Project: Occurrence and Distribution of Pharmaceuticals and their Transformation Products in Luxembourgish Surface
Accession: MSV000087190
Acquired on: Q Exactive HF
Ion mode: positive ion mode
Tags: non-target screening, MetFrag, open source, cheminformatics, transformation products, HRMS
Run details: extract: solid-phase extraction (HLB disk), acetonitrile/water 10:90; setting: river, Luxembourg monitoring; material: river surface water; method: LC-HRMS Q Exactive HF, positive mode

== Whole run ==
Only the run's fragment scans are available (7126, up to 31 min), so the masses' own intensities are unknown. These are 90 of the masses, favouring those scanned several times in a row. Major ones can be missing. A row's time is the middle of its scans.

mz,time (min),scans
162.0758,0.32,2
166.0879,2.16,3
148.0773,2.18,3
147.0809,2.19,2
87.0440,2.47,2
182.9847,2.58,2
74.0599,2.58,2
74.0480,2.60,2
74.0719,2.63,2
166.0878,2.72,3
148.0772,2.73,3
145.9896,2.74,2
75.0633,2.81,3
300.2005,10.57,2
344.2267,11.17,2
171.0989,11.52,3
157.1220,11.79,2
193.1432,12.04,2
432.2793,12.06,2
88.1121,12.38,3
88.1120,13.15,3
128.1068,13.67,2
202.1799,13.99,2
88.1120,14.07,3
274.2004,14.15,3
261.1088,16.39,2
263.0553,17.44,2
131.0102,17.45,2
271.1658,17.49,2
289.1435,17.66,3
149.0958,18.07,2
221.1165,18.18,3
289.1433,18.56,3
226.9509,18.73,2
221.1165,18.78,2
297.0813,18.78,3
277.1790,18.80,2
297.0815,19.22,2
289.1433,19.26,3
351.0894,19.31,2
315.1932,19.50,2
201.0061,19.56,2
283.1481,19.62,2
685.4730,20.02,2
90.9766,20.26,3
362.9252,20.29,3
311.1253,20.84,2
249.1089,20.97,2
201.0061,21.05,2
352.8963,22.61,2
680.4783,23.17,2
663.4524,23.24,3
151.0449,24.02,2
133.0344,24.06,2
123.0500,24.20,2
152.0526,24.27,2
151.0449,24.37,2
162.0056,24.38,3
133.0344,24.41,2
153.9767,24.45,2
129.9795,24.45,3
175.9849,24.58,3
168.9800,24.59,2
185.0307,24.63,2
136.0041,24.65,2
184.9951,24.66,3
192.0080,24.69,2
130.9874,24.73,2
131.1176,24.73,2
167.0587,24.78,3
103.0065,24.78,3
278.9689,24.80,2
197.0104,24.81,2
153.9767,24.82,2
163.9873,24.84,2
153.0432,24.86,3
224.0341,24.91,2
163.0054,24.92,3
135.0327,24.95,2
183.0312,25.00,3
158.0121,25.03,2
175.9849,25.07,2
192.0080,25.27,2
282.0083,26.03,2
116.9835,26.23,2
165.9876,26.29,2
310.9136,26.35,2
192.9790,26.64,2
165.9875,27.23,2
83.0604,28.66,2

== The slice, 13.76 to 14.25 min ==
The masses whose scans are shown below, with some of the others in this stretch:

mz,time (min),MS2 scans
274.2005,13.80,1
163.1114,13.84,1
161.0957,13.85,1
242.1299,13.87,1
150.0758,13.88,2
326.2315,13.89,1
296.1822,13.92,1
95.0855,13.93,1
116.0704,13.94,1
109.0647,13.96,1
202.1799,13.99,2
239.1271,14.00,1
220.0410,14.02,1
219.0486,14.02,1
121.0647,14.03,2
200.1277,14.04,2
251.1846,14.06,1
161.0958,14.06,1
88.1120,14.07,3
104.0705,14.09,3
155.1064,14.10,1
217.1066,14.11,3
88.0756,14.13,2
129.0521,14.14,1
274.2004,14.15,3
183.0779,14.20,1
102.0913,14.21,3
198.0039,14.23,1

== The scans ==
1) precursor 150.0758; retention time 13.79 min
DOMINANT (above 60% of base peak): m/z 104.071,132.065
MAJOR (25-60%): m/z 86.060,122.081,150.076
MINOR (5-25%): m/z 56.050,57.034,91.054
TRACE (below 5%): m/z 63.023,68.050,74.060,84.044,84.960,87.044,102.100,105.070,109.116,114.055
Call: Likely formula C5H11NO4 ([M+H]+, ion C5H12NO4+). (p = 0.99). Likely class: Carboxylic acids and derivatives.
Possible structures for C5H11NO4 [M+H]+ (probability): N-[1,3-dihydroxy-2-(hydroxymethyl)propan-2-yl]formamide, O=CNC(CO)(CO)CO, p=0.48; N-(2,3,4-trihydroxybutyl)formamide, O=CNCC(O)C(O)CO, p=0.10; not listed, p=0.42
Assigned peaks: 150.076 precursor; 132.065 C5H10NO3+ (H2O lost); 122.081 C4H12NO3+ (CO lost); 104.071 C4H10NO2+ (CH2O2 lost); 86.060 C4H8NO+ (CH2O2 + H2O lost); 57.034 C3H5O+ (C2H7NO3 lost); 56.050 C3H6N+ (C2H6O4 lost)

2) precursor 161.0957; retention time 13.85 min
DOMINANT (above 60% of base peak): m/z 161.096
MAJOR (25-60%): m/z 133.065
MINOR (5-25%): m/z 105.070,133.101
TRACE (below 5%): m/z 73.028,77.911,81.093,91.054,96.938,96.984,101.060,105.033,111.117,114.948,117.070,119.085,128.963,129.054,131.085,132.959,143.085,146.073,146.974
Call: Composition C11H13O+; not identified further. (p = 1.00).
Assigned peaks: 161.096 precursor; 143.085 C11H11+ (H2O lost); 133.101 C10H13+ (CO lost); 133.065 C9H9O+ (C2H4 lost); 119.085 C9H11+ (C2H2O lost); 105.070 C8H9+ (C3H4O lost); 91.054 C7H7+ (C4H6O lost)

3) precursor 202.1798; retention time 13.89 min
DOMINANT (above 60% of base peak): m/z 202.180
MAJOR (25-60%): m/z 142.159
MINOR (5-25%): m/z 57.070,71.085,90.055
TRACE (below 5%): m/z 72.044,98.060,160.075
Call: Likely formula C11H23NO2 ([M+H]+, ion C11H24NO2+). (p = 0.99). Likely class: Carboxylic acids and derivatives.
Assigned peaks: 202.180 precursor; 142.159 C9H20N+ (C2H4O2 lost); 90.055 C3H8NO2+ (C8H16 lost); 72.044 C3H6NO+ (C8H18O lost); 71.085 C5H11+ (C6H13NO2 lost); 57.070 C4H9+ (C7H15NO2 lost)

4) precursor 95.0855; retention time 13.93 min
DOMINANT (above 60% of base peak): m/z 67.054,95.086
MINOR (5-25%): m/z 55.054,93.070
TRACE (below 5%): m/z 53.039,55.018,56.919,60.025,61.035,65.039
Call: Composition C7H11+; not identified further. Possibly formed in the source. (p = 1.00).
Assigned peaks: 95.086 precursor; 67.054 C5H7+ (C2H4 lost); 65.039 C5H5+ (C2H6 lost); 55.054 C4H7+ (C3H4 lost); 53.039 C4H5+ (C3H6 lost)

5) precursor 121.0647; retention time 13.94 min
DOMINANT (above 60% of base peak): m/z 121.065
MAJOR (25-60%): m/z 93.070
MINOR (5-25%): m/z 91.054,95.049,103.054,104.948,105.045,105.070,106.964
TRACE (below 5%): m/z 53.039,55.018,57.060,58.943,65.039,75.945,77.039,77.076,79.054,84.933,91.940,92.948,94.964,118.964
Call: Composition C8H9O+; not identified further. Possibly formed in the source. (p = 1.00).
Assigned peaks: 121.065 precursor; 103.054 C8H7+ (H2O lost); 95.049 C6H7O+ (C2H2 lost); 93.070 C7H9+ (CO lost); 91.054 C7H7+ (CH2O lost); 79.054 C6H7+ (C2H2O lost); 77.039 C6H5+ (C2H4O lost); 53.039 C4H5+ (C4H4O lost)

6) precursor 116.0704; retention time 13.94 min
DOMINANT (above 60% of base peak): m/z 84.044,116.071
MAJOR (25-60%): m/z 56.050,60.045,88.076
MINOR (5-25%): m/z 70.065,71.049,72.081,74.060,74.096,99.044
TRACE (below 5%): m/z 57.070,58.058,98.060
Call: Composition C5H10NO2+; not identified further. (p = 1.00).
Assigned peaks: 116.071 precursor; 99.044 C5H7O2+ (NH3 lost); 98.060 C5H8NO+ (H2O lost); 88.076 C4H10NO+ (CO lost); 84.044 C4H6NO+ (CH4O lost); 74.060 C3H8NO+ (C2H2O lost); 72.081 C4H10N+ (CO2 lost); 71.049 C4H7O+ (CH3NO lost); 70.065 C4H8N+ (CH2O2 lost); 60.045 C2H6NO+ (C3H4O lost); 56.050 C3H6N+ (C2H4O2 lost)

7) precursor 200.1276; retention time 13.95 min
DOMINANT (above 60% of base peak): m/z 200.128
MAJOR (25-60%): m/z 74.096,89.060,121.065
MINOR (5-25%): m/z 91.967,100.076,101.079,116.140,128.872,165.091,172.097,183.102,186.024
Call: Composition C10H18NO3+; not identified further. (p = 0.99). Likely class: Phenol ethers.
Assigned peaks: 200.128 precursor; 183.102 C10H15O3+ (NH3 lost); 172.097 C8H14NO3+ (C2H4 lost); 165.091 C10H13O2+ (H2O + NH3 lost); 121.065 C8H9O+; 89.060 C4H9O2+ (C6H9NO lost)

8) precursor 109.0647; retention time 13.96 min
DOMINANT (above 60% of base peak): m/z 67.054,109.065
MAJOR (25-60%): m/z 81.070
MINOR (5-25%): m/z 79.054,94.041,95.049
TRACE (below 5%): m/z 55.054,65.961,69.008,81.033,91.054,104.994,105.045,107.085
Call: Composition C7H9O+; not identified further. (p = 1.00).
Assigned peaks: 109.065 precursor; 95.049 C6H7O+ (CH2 lost); 91.054 C7H7+ (H2O lost); 81.070 C6H9+ (CO lost); 81.033 C5H5O+ (C2H4 lost); 79.054 C6H7+ (CH2O lost); 67.054 C5H7+ (C2H2O lost); 55.054 C4H7+ (C3H2O lost)

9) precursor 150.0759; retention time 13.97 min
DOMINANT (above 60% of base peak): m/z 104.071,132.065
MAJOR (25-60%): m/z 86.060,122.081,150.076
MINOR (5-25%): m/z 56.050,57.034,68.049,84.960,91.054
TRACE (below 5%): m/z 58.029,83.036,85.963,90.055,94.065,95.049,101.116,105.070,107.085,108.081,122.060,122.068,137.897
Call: Likely formula C5H11NO4 ([M+H]+, ion C5H12NO4+). (p = 0.99). Likely class: Carboxylic acids and derivatives.
Possible structures for C5H11NO4 [M+H]+ (probability): N-[1,3-dihydroxy-2-(hydroxymethyl)propan-2-yl]formamide, O=CNC(CO)(CO)CO, p=0.48; N-(2,3,4-trihydroxybutyl)formamide, O=CNCC(O)C(O)CO, p=0.10; not listed, p=0.42
Assigned peaks: 150.076 precursor; 132.065 C5H10NO3+ (H2O lost); 122.081 C4H12NO3+ (CO lost); 104.071 C4H10NO2+ (CH2O2 lost); 86.060 C4H8NO+ (CH2O2 + H2O lost); 68.049 C4H6N+; 57.034 C3H5O+ (C2H7NO3 lost); 56.050 C3H6N+ (C2H6O4 lost)

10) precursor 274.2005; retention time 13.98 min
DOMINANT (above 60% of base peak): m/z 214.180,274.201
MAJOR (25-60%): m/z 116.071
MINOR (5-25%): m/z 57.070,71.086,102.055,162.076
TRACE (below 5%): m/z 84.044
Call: Likely formula C14H27NO4 ([M+H]+, ion C14H28NO4+). (p = 0.98). Likely class: Carboxylic acids and derivatives.
Possible structures for C14H27NO4 [M+H]+ (probability): 3-[2-carboxyethyl(octyl)amino]propanoic acid, CCCCCCCCN(CCC(=O)O)CCC(=O)O, p=0.36; 3-[2-carboxyethyl(2-ethylhexyl)amino]propanoic acid, CCCCC(CC)CN(CCC(=O)O)CCC(=O)O, p=0.18; not listed, p=0.46
Assigned peaks: 274.201 precursor; 214.180 C12H24NO2+ (C2H4O2 lost); 162.076 C6H12NO4+ (C8H16 lost); 116.071 C5H10NO2+ (C9H18O2 lost); 102.055 C4H8NO2+ (C10H20O2 lost); 71.086 C5H11+; 57.070 C4H9+

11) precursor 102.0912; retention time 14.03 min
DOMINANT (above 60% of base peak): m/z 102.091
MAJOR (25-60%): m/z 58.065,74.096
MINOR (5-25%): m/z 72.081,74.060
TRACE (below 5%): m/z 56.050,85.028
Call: Composition C5H12NO+; not identified further. (p = 0.94).
Assigned peaks: 102.091 precursor; 74.096 C4H12N+ (CO lost); 74.060 C3H8NO+ (C2H4 lost); 72.081 C4H10N+ (CH2O lost); 58.065 C3H8N+ (C2H4O lost); 56.050 C3H6N+ (C2H6O lost)

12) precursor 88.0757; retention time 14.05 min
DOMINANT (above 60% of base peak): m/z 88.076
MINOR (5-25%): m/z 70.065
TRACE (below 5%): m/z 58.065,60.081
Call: Likely formula C4H9NO ([M+H]+, ion C4H10NO+). (p = 0.93).
Possible structures for C4H9NO [M+H]+ (probability): 3-amino-2-methylprop-2-en-1-ol, CC(=CN)CO, p=0.26; 2-(1-Aziridinyl)ethanol, OCCN1CC1, p=0.12; (1-methylaziridin-2-yl)methanol, CN1CC1CO, p=0.10; not listed, p=0.52
Assigned peaks: 88.076 precursor; 70.065 C4H8N+ (H2O lost); 60.081 C3H10N+ (CO lost)

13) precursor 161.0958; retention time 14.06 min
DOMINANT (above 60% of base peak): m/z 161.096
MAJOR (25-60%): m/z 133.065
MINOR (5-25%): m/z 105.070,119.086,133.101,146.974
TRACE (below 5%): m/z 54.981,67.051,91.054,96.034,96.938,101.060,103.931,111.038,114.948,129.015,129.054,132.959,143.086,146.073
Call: Composition C11H13O+; not identified further. (p = 1.00).
Assigned peaks: 161.096 precursor; 143.086 C11H11+ (H2O lost); 133.101 C10H13+ (CO lost); 133.065 C9H9O+ (C2H4 lost); 119.086 C9H11+ (C2H2O lost); 105.070 C8H9+ (C3H4O lost)

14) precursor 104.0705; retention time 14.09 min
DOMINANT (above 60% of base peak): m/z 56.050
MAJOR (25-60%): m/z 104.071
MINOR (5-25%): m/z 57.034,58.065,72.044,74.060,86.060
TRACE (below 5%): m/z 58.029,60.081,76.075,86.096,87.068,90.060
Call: Composition C4H10NO2+; not identified further. Possibly formed in the source. (p = 1.00).
Assigned peaks: 104.071 precursor; 86.060 C4H8NO+ (H2O lost); 74.060 C3H8NO+ (CH2O lost); 72.044 C3H6NO+ (CH4O lost); 58.065 C3H8N+ (CH2O2 lost); 57.034 C3H5O+ (CH5NO lost); 56.050 C3H6N+ (CH4O2 lost)

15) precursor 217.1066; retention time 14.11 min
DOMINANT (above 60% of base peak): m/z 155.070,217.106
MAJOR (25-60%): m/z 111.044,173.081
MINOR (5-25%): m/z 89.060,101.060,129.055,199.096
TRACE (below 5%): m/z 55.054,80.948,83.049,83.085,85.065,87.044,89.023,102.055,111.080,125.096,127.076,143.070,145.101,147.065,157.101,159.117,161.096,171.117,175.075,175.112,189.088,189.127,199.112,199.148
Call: Composition C10H17O5+; not identified further. (p = 0.99).
Assigned peaks: 217.106 precursor; 199.096 C10H15O4+ (H2O lost); 173.081 C8H13O4+ (C2H4O lost); 155.070 C8H11O3+ (C2H6O2 lost); 129.055 C6H9O3+ (C4H8O2 lost); 111.044 C6H7O2+ (C4H10O3 lost); 101.060 C5H9O2+ (C5H8O3 lost); 89.060 C4H9O2+ (C6H8O3 lost); 83.049 C5H7O+ (C5H10O4 lost)

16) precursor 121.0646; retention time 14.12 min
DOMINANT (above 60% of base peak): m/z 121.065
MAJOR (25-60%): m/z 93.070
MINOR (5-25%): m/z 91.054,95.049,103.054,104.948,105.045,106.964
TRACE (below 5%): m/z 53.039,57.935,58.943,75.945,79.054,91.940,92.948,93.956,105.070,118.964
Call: Composition C8H9O+; not identified further. Possibly formed in the source. (p = 1.00).
Assigned peaks: 121.065 precursor; 103.054 C8H7+ (H2O lost); 95.049 C6H7O+ (C2H2 lost); 93.070 C7H9+ (CO lost); 91.054 C7H7+ (CH2O lost); 79.054 C6H7+ (C2H2O lost); 53.039 C4H5+ (C4H4O lost)

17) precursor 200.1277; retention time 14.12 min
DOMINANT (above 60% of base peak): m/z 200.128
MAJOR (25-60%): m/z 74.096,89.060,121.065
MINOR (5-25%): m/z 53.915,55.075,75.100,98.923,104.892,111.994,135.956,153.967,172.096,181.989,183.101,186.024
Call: Composition C10H18NO3+; not identified further. (p = 0.95).
Assigned peaks: 200.128 precursor; 183.101 C10H15O3+ (NH3 lost); 172.096 C8H14NO3+ (C2H4 lost); 121.065 C8H9O+; 89.060 C4H9O2+ (C6H9NO lost)

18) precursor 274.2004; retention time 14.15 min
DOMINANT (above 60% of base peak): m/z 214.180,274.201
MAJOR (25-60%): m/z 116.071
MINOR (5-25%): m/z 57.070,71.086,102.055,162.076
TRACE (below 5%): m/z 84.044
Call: Likely formula C14H27NO4 ([M+H]+, ion C14H28NO4+). (p = 0.98). Likely class: Carboxylic acids and derivatives.
Possible structures for C14H27NO4 [M+H]+ (probability): 3-[2-carboxyethyl(octyl)amino]propanoic acid, CCCCCCCCN(CCC(=O)O)CCC(=O)O, p=0.36; 3-[2-carboxyethyl(2-ethylhexyl)amino]propanoic acid, CCCCC(CC)CN(CCC(=O)O)CCC(=O)O, p=0.18; not listed, p=0.46
Assigned peaks: 274.201 precursor; 214.180 C12H24NO2+ (C2H4O2 lost); 162.076 C6H12NO4+ (C8H16 lost); 116.071 C5H10NO2+ (C9H18O2 lost); 102.055 C4H8NO2+ (C10H20O2 lost); 71.086 C5H11+; 57.070 C4H9+

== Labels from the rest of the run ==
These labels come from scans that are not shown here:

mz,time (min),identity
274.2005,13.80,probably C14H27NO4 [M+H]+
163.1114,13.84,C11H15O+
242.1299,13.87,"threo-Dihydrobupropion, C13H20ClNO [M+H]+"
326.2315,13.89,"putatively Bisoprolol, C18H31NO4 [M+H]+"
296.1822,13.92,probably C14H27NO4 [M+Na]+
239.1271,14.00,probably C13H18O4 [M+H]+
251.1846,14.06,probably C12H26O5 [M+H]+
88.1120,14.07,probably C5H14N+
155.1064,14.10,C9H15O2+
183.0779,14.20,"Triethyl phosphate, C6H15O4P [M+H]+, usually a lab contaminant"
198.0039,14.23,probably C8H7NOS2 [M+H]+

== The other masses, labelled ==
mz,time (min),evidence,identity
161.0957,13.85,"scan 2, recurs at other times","C11H13O+ (perhaps background, or a peak's tail)"
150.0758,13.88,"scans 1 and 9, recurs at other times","probably C5H11NO4 [M+H]+ (perhaps background, or a peak's tail)"
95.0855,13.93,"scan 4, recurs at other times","C7H11+ (perhaps background, or a peak's tail)"
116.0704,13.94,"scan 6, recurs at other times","C5H10NO2+ (perhaps background, or a peak's tail)"
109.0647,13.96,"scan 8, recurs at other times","C7H9O+ (perhaps background, or a peak's tail)"
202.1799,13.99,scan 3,probably C11H23NO2 [M+H]+
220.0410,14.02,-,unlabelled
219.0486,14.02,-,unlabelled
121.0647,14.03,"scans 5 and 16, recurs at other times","C8H9O+ (perhaps background, or a peak's tail)"
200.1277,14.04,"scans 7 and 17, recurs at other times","C10H18NO3+ (perhaps background, or a peak's tail)"
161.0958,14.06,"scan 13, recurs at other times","C11H13O+ (perhaps background, or a peak's tail)"
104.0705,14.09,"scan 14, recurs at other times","C4H10NO2+ (perhaps background, or a peak's tail)"
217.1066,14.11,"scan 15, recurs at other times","C10H17O5+ (perhaps background, or a peak's tail)"
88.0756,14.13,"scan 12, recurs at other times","probably C4H9NO [M+H]+ (perhaps background, or a peak's tail)"
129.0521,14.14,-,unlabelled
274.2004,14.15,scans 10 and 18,probably C14H27NO4 [M+H]+
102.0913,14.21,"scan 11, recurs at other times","C5H12NO+ (perhaps background, or a peak's tail)"